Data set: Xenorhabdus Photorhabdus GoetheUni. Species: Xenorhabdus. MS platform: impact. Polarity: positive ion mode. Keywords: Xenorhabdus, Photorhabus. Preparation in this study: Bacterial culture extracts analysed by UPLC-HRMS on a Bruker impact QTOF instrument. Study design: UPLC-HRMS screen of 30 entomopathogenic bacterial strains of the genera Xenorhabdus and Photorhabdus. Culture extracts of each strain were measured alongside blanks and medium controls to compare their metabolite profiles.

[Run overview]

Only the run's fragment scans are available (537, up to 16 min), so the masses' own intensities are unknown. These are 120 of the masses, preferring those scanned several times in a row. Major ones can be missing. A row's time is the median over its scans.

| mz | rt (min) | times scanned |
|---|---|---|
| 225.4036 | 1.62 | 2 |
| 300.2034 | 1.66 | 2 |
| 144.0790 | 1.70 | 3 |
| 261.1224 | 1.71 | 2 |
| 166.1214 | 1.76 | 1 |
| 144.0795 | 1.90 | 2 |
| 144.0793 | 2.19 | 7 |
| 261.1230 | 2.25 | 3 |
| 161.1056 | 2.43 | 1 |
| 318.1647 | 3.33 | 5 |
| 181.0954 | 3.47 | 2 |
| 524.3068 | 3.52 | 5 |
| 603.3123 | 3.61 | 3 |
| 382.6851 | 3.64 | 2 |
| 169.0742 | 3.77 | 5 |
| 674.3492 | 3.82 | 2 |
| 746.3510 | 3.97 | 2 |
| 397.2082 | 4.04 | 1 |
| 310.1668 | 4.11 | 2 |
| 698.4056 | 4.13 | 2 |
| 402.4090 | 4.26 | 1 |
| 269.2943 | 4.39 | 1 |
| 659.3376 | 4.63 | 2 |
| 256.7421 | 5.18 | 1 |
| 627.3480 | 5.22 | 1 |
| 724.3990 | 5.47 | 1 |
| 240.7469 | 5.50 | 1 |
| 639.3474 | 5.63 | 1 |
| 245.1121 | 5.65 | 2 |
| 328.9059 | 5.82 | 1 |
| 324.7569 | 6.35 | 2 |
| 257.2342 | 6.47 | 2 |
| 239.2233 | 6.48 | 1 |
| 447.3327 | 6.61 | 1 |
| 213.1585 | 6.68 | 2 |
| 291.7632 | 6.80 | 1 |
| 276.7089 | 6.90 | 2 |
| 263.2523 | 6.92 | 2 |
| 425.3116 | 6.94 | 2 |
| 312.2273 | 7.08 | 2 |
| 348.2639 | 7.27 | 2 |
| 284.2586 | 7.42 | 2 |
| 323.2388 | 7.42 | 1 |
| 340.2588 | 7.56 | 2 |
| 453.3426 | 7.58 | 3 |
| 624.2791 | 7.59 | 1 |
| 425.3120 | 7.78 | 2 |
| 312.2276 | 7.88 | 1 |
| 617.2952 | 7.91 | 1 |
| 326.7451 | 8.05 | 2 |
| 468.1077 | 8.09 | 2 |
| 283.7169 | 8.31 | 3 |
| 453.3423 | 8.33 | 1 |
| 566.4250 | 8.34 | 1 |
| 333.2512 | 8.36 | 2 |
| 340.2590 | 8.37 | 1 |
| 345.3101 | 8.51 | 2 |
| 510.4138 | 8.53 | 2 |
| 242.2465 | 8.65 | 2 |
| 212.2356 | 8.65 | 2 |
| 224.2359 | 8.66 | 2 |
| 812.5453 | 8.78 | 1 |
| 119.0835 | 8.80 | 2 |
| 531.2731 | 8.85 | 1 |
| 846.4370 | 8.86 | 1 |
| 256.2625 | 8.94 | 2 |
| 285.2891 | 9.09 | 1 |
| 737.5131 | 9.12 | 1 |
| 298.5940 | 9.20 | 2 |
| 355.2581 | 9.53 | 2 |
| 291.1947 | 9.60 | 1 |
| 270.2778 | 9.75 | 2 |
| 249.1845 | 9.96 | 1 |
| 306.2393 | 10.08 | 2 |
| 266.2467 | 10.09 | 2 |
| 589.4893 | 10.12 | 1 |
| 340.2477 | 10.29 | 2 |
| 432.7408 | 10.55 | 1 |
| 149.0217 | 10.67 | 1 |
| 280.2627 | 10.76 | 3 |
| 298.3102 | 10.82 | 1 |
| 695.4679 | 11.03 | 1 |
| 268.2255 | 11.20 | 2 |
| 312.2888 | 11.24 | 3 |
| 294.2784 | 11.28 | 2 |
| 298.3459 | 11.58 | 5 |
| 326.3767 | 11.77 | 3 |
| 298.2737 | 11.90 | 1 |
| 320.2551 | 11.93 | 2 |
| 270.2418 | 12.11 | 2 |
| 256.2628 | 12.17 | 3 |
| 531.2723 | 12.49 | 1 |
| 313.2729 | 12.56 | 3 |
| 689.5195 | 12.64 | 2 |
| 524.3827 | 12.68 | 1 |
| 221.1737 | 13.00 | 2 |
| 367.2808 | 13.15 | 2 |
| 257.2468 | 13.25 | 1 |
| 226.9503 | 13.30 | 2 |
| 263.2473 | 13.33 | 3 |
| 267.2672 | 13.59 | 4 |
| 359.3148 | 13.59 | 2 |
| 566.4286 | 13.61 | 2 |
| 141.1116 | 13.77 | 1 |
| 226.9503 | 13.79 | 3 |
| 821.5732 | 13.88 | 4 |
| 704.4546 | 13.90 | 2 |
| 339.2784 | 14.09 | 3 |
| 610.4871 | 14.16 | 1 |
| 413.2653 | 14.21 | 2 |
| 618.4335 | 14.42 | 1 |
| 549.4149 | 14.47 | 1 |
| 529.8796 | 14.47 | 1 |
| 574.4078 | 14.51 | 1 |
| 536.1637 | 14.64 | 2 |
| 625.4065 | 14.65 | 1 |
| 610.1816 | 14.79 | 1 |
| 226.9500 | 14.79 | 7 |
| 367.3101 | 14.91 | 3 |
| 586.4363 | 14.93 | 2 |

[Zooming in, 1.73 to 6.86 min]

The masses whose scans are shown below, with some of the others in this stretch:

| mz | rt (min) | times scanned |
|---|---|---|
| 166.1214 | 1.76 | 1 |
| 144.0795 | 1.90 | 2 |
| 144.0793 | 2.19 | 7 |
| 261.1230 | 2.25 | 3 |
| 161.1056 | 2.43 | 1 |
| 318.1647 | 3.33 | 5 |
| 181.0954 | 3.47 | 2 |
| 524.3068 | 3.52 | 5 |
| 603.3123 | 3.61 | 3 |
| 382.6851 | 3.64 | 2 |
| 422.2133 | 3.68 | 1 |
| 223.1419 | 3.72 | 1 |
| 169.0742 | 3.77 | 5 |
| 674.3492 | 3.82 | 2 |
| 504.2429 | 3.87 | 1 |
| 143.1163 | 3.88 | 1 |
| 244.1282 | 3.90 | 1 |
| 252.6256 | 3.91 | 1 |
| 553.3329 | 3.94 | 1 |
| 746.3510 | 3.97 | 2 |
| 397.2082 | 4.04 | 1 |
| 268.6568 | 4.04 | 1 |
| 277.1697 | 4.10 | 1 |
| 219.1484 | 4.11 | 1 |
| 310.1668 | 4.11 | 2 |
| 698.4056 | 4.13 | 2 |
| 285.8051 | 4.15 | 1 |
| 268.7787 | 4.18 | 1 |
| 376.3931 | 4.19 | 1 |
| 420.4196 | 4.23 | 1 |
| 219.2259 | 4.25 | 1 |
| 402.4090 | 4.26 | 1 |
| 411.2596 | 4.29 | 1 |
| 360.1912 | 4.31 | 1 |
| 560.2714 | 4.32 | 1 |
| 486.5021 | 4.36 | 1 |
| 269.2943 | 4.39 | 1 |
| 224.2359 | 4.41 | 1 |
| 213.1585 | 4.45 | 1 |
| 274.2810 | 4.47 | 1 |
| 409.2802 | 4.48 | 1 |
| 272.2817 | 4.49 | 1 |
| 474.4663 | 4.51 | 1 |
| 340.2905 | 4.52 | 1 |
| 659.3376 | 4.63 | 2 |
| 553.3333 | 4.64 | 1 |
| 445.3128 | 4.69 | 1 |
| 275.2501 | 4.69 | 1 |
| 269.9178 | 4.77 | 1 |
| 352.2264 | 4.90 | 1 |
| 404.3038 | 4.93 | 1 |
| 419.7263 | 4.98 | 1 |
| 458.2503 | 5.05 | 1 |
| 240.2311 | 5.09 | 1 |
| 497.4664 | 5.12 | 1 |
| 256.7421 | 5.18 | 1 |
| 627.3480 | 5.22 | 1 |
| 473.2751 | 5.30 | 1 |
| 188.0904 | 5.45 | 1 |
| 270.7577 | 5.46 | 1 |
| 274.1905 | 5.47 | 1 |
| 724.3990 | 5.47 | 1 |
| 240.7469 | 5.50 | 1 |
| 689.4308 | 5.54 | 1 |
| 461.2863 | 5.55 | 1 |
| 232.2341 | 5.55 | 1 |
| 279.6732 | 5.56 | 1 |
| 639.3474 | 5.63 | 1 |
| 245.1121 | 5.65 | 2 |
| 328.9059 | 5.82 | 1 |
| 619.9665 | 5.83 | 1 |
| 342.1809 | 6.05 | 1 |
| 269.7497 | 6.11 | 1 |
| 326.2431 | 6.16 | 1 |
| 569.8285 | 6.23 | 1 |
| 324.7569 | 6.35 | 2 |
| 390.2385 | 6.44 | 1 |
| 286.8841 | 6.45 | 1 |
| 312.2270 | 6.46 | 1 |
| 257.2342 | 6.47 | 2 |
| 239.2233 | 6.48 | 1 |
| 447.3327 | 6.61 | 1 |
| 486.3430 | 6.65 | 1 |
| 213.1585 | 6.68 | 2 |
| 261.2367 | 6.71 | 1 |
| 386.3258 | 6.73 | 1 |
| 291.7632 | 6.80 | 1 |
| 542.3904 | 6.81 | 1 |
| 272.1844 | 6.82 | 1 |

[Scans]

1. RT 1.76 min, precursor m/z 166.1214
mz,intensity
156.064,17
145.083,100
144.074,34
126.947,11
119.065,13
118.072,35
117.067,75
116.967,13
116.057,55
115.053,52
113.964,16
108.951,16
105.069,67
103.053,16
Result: Tentative composition C10H16NO+. Some main peaks are unassigned, so the spectrum may be mixed.

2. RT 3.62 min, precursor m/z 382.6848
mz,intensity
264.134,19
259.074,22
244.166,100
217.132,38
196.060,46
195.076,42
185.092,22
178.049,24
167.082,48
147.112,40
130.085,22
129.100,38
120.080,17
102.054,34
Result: By mass alone: 120.080 C8H10N+, 102.054 C4H8NO2+. Possible markers: 120.080 (phenylalanine immonium). No confident formula. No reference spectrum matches.

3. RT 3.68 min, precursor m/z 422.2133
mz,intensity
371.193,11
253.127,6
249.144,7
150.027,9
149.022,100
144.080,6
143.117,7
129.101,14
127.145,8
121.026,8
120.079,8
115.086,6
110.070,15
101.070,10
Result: By mass alone: 115.086 C5H11N2O+, 101.070 C4H9N2O+. No confident formula. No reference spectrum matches.

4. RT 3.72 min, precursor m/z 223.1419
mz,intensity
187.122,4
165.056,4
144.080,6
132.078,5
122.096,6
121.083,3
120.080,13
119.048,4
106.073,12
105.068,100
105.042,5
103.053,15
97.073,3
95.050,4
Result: By mass alone: 122.096 C8H12N+. Tentative formulas, best first: C12H19N2O2+ 0.27. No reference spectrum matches.

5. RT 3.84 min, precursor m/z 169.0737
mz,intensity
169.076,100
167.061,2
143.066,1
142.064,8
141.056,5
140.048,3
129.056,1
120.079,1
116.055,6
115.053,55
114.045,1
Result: Tentatively Norharman, c1ccc2c(c1)[nH]c1cnccc12 (C11H8N2, [M+H]+). Class: Indoles and derivatives.
Candidates for C11H8N2 [M+H]+, with the chance of each: Norharman, c1ccc2c(c1)[nH]c1cnccc12: 59%; 5-Carboline, c1ccc2c(c1)[nH]c1ccncc12: 5%; not listed: 36%
Peak formulas, by exact mass: 115.053 C9H7+ (loss of C2H2N2); 140.048 C10H6N+ (loss of CH3N); 142.064 C10H8N+ (loss of HCN); 169.076 C11H9N2+ (precursor)

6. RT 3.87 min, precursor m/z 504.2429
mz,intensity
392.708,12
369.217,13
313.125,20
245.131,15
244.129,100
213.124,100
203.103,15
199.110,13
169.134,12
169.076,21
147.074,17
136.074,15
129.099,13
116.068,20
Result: Likely formula C24H33N5O7 ([M+H]+, ion C24H34N5O7+). Class: Polypeptides. This scan alone may not settle the call.
Candidates for C24H33N5O7 [M+H]+, with the chance of each: NC(=O)CCC(NC(=O)C1CCCN1C(=O)C(Cc1ccc(O)cc1)NC(=O)C1CCCN1)C(=O)O (in silico): 19%; not listed: 81%
Peak formulas, by exact mass: 136.074 C8H10NO+; 147.074 C5H11N2O3+; 169.076 C11H9N2+; 199.110 C14H15O+; 203.103 C13H15O2+

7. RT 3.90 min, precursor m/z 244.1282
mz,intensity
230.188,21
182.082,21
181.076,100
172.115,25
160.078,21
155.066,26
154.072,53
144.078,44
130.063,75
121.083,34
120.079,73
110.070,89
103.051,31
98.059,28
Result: No confident formula. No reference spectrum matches.

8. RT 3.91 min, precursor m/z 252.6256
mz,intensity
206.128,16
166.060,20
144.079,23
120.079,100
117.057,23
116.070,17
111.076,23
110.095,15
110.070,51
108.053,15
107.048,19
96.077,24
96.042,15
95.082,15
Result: No confident formula. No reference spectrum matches.

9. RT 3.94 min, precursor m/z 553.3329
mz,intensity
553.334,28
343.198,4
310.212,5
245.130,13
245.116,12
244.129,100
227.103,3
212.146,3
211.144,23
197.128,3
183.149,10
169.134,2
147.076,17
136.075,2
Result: Tentatively CC(C)CC(N)C(=O)N1CCCC1C(=O)NC(C(=O)N1CCCC1C(=O)NC(CCC(N)=O)C(=O)O)C(C)C or a related isomer (C26H44N6O7, [M+H]+).
Peak formulas, by exact mass: 147.076 C5H11N2O3+; 183.149 C10H19N2O+; 553.334 C26H45N6O7+ (precursor)

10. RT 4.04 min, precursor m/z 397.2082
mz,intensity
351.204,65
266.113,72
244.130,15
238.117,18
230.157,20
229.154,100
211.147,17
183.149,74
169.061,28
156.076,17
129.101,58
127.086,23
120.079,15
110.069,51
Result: Likely formula C18H28N4O6 ([M+H]+, ion C18H29N4O6+). Class: Polypeptides.
Candidates for C18H28N4O6 [M+H]+, with the chance of each: CCC(C)C(NC(=O)C1CCCN1C(=O)CNC(=O)C1CCC(=O)N1)C(=O)O (in silico): 12%; CC(C)CC(NC(=O)C1CCCN1C(=O)CNC(=O)C1CCC(=O)N1)C(=O)O (in silico): 6%; not listed: 82%
Peak formulas, by exact mass: 110.069 C5H8N3+; 120.079 C8H10N+; 127.086 C6H11N2O+; 129.101 C6H13N2O+; 156.076 C6H10N3O2+; 183.149 C10H19N2O+; 211.147 C16H19+; 238.117 C11H16N3O3+; 244.130 C15H18NO2+

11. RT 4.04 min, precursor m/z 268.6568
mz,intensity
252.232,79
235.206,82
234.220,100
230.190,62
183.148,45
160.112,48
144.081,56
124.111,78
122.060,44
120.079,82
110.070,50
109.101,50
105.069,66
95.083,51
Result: No confident formula. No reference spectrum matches.

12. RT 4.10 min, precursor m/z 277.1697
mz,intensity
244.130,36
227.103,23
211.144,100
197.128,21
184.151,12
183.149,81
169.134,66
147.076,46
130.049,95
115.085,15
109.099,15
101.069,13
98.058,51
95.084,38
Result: By mass alone: 115.085 C5H11N2O+, 101.069 C4H9N2O+. No confident formula. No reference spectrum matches.

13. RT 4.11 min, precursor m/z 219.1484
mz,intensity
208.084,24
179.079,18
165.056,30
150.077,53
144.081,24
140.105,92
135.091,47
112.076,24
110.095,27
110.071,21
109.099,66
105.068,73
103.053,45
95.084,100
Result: Tentative composition C13H19N2O+. This spectrum alone may not be enough to confirm it.
Peak formulas, by exact mass: 95.084 C7H11+; 103.053 C8H7+; 105.068 C8H9+; 109.099 C8H13+; 110.095 C7H12N+; 112.076 C6H10NO+; 135.091 C8H11N2+ (loss of C5H8O); 140.105 C8H14NO+ (loss of C5H5N); 144.081 C10H10N+ (loss of C3H9NO)

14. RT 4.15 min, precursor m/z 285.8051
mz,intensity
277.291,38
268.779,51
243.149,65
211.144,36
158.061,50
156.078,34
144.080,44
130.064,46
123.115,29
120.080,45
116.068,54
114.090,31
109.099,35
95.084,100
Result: Mass differences fit NH3 to 268.779. No confident formula. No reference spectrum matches.

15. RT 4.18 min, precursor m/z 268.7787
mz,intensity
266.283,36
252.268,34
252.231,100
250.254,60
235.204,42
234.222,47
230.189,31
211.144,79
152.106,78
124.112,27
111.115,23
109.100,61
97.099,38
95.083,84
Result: No confident formula. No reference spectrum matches.

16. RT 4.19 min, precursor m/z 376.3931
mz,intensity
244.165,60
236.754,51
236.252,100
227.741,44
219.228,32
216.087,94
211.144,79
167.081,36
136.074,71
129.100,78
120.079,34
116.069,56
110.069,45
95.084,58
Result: By mass alone: 116.069 C5H10NO2+. No confident formula. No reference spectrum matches.

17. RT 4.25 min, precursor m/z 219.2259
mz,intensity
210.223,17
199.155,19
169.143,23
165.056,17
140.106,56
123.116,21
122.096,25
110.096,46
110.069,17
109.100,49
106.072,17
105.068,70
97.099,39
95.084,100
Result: No confident formula. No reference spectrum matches.

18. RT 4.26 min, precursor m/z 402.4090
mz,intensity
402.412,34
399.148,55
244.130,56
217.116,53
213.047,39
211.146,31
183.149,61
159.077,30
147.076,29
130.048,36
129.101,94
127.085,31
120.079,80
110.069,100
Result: No confident formula. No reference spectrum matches.

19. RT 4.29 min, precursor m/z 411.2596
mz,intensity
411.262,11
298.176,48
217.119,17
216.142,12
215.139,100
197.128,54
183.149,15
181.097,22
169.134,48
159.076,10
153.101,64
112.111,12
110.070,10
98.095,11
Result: Likely formula C20H34N4O5 ([M+H]+, ion C20H35N4O5+).
Peak formulas, by exact mass: 98.095 C6H12N+; 110.070 C5H8N3+; 112.111 C7H14N+; 153.101 C8H13N2O+; 159.076 C6H11N2O3+; 169.134 C9H17N2O+; 181.097 C9H13N2O2+; 183.149 C10H19N2O+; 197.128 C10H17N2O2+

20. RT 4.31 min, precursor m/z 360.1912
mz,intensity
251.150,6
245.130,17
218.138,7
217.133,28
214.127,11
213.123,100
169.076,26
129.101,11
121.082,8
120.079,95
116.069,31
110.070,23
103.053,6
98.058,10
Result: [M+H]+ of C19H25N3O4; probably Phe-Pro-Pro, NC(Cc1ccccc1)C(=O)N1CCCC1C(=O)N1CCCC1C(=O)O or a near isomer. Class: Polypeptides.
Peak formulas, by exact mass: 98.058 C5H8NO+; 103.053 C8H7+; 110.070 C5H8N3+; 116.069 C5H10NO2+; 120.079 C8H10N+; 129.101 C6H13N2O+; 169.076 C11H9N2+; 213.123 C10H17N2O3+; 217.133 C13H17N2O+; 251.150 C17H19N2+

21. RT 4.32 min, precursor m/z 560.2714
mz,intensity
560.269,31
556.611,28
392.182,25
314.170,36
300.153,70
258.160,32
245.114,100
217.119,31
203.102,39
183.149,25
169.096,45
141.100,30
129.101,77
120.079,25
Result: Tentatively CC(N)C(=O)N1CCCC1C(=O)NC(Cc1ccccc1)C(=O)N1CCCC1C(=O)NC(CCC(=O)O)C(=O)O or a related isomer (C27H37N5O8, [M+H]+). Class: Polypeptides. This scan alone may not settle the call.
Peak formulas, by exact mass: 120.079 C8H10N+; 129.101 C6H13N2O+; 141.100 C7H13N2O+; 169.096 C8H13N2O2+; 183.149 C10H19N2O+; 203.102 C8H15N2O4+; 245.114 C15H17O3+; 258.160 C15H20N3O+; 300.153 C13H22N3O5+; 560.269 C27H38N5O8+ (precursor)

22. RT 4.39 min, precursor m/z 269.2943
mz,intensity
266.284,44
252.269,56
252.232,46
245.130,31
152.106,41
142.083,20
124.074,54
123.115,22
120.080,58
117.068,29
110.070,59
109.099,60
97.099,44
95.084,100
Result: Tentative composition C17H37N2+. This ion alone may not settle the call. Some main peaks are unassigned, so the spectrum may be mixed.

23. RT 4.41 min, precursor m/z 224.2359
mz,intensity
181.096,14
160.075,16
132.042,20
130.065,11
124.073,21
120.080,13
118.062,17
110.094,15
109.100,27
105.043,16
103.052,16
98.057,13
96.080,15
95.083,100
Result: Tentative composition C15H30N+.
Peak formulas, by exact mass: 95.083 C7H11+; 96.080 C6H10N+; 109.100 C8H13+; 110.094 C7H12N+

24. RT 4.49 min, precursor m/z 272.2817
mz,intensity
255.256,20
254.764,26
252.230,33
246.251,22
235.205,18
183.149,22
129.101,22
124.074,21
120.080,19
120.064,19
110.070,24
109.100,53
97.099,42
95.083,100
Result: No confident formula. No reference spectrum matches.

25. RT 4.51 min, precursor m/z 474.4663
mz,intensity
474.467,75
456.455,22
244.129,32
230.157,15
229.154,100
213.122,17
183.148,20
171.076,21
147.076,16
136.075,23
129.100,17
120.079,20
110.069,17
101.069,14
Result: Mass differences fit H2O to 456.455. By mass alone: 101.069 C4H9N2O+. No confident formula. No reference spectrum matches.

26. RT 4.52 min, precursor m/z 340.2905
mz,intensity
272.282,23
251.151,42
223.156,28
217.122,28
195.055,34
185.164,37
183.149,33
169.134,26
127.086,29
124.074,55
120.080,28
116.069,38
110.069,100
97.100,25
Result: By mass alone: 120.080 C8H10N+, 116.069 C5H10NO2+, 97.100 C7H13+. Possible markers: 120.080 (phenylalanine immonium). No confident formula. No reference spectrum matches.

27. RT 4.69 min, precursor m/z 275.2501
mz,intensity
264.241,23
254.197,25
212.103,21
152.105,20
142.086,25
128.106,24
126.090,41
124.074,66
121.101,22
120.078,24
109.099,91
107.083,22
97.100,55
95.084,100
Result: By mass alone: 121.101 C9H13+. No confident formula. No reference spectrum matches.

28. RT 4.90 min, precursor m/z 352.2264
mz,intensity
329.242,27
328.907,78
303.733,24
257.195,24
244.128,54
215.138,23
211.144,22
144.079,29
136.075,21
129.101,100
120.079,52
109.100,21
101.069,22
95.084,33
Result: By mass alone: 101.069 C4H9N2O+. No confident formula. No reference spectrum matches.

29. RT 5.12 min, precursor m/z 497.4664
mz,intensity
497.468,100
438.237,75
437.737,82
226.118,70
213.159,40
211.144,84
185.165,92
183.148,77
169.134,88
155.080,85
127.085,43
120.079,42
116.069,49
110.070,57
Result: By mass alone: 116.069 C5H10NO2+. No confident formula. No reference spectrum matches.

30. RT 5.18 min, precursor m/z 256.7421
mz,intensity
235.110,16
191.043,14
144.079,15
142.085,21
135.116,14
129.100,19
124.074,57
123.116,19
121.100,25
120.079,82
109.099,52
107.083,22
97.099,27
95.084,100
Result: No confident formula. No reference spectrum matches.

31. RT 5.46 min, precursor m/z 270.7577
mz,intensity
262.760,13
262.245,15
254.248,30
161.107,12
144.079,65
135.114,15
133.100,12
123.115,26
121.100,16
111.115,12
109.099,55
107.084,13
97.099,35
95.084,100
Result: No confident formula. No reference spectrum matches.

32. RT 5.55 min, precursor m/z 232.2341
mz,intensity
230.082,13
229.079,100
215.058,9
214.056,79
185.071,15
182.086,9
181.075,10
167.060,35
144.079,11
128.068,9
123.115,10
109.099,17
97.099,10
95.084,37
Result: No confident formula. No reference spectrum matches.

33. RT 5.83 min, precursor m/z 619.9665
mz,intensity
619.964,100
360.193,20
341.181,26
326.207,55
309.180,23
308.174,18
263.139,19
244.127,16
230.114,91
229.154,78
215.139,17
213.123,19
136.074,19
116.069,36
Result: By mass alone: 116.069 C5H10NO2+. No confident formula. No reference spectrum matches.

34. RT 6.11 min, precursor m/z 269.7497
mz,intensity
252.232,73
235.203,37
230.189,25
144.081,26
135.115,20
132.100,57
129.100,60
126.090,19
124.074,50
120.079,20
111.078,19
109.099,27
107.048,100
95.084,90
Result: No confident formula. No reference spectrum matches.

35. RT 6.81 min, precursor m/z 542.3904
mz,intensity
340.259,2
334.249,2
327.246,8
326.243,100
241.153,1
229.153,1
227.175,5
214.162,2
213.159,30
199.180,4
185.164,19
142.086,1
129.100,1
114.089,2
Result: Likely formula C27H51N5O6 ([M+H]+, ion C27H52N5O6+). This scan alone may not settle the call.
Peak formulas, by exact mass: 185.164 C10H21N2O+; 213.159 C11H21N2O2+; 326.243 C17H32N3O3+

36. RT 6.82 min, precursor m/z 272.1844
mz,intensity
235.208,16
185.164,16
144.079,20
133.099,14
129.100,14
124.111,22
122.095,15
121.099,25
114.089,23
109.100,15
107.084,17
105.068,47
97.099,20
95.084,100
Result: Tentative composition C14H26NO4+.
Peak formulas, by exact mass: 95.084 C7H11+; 97.099 C7H13+; 105.068 C8H9+; 107.084 C8H11+; 109.100 C8H13+; 114.089 C6H12NO+; 121.099 C9H13+; 122.095 C8H12N+; 124.111 C8H14N+; 133.099 C10H13+; 144.079 C10H10N+

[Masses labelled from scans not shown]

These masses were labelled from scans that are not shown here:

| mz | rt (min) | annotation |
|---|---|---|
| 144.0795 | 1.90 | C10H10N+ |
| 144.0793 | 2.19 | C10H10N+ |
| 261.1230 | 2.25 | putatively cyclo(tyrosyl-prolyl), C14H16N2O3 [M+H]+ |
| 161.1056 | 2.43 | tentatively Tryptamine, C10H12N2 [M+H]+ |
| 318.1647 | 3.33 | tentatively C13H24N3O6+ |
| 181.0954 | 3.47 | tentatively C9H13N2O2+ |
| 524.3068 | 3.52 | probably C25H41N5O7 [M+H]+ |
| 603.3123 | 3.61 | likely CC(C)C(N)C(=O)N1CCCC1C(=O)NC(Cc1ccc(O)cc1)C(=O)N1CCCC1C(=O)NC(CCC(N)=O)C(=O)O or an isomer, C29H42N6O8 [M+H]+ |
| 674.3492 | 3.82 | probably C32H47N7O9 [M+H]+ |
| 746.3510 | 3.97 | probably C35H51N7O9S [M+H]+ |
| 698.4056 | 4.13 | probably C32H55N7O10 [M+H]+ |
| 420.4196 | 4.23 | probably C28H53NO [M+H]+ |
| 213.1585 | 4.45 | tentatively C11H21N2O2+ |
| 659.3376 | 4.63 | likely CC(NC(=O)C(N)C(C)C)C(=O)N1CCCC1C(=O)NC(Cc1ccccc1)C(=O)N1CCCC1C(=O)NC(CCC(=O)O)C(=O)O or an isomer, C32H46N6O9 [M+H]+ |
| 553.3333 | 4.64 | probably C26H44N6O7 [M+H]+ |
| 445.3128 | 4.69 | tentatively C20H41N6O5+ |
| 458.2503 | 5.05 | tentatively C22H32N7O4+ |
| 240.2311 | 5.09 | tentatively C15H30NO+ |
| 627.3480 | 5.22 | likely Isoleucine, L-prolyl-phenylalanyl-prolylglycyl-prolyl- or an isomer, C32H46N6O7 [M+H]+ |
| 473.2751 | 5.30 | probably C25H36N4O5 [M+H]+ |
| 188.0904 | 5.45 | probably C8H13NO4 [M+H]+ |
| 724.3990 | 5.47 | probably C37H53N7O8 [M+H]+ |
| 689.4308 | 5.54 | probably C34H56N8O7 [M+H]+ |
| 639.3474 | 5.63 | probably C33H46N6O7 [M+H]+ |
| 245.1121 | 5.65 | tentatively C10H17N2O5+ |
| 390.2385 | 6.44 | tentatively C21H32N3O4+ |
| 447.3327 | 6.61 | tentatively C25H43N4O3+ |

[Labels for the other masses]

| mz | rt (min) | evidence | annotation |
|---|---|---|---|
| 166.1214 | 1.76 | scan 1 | tentatively C10H16NO+ (the spectrum may be mixed) |
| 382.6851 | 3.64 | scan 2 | unlabelled |
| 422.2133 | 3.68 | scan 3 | unlabelled |
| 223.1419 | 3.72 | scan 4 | unlabelled |
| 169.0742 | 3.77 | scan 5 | tentatively Norharman, C11H8N2 [M+H]+ |
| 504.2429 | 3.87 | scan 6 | probably C24H33N5O7 [M+H]+ |
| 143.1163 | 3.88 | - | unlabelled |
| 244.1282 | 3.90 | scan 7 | unlabelled |
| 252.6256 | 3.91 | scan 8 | unlabelled |
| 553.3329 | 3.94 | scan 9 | tentatively CC(C)CC(N)C(=O)N1CCCC1C(=O)NC(C(=O)N1CCCC1C(=O)NC(CCC(N)=O)C(=O)O)C(C)C or an isomer, C26H44N6O7 [M+H]+ |
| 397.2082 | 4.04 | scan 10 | probably C18H28N4O6 [M+H]+ |
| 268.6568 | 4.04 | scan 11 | unlabelled |
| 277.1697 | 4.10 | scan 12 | unlabelled |
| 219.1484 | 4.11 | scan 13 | tentatively C13H19N2O+ |
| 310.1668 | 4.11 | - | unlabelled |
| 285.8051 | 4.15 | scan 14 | unlabelled |
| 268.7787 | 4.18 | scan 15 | unlabelled |
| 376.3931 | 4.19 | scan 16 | unlabelled |
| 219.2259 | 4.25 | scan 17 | unlabelled |
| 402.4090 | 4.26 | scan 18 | unlabelled |
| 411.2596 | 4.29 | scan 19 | probably C20H34N4O5 [M+H]+ |
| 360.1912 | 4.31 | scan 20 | likely Phe-Pro-Pro or an isomer, C19H25N3O4 [M+H]+ |
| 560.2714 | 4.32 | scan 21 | tentatively CC(N)C(=O)N1CCCC1C(=O)NC(Cc1ccccc1)C(=O)N1CCCC1C(=O)NC(CCC(=O)O)C(=O)O or an isomer, C27H37N5O8 [M+H]+ |
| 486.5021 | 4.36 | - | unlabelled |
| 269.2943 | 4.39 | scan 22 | tentatively C17H37N2+ (the spectrum may be mixed) |
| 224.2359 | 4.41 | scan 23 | tentatively C15H30N+ |
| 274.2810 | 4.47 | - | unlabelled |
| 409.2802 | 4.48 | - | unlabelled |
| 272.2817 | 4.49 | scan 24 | unlabelled |
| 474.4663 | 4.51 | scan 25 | unlabelled |
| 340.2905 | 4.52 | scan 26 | unlabelled |
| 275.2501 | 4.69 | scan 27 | unlabelled |
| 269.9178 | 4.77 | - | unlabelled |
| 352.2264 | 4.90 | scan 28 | unlabelled |
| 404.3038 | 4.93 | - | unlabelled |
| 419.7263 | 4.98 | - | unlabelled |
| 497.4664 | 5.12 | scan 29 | unlabelled |
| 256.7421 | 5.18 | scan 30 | unlabelled |
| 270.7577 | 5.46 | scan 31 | unlabelled |
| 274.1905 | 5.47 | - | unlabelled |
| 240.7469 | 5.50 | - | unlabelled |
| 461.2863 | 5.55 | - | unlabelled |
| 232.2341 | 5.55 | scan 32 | unlabelled |
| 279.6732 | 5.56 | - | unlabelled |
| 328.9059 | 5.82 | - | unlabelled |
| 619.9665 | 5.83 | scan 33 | unlabelled |
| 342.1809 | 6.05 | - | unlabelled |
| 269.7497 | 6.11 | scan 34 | unlabelled |
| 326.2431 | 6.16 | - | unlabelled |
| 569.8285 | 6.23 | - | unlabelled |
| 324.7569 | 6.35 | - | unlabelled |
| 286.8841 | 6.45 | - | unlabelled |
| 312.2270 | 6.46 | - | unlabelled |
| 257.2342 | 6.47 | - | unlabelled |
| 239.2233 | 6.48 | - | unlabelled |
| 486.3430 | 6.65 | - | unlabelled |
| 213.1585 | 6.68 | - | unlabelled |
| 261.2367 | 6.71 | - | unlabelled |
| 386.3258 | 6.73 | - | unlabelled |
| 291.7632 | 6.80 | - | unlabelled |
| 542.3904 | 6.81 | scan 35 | probably C27H51N5O6 [M+H]+ |
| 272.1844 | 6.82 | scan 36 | tentatively C14H26NO4+ |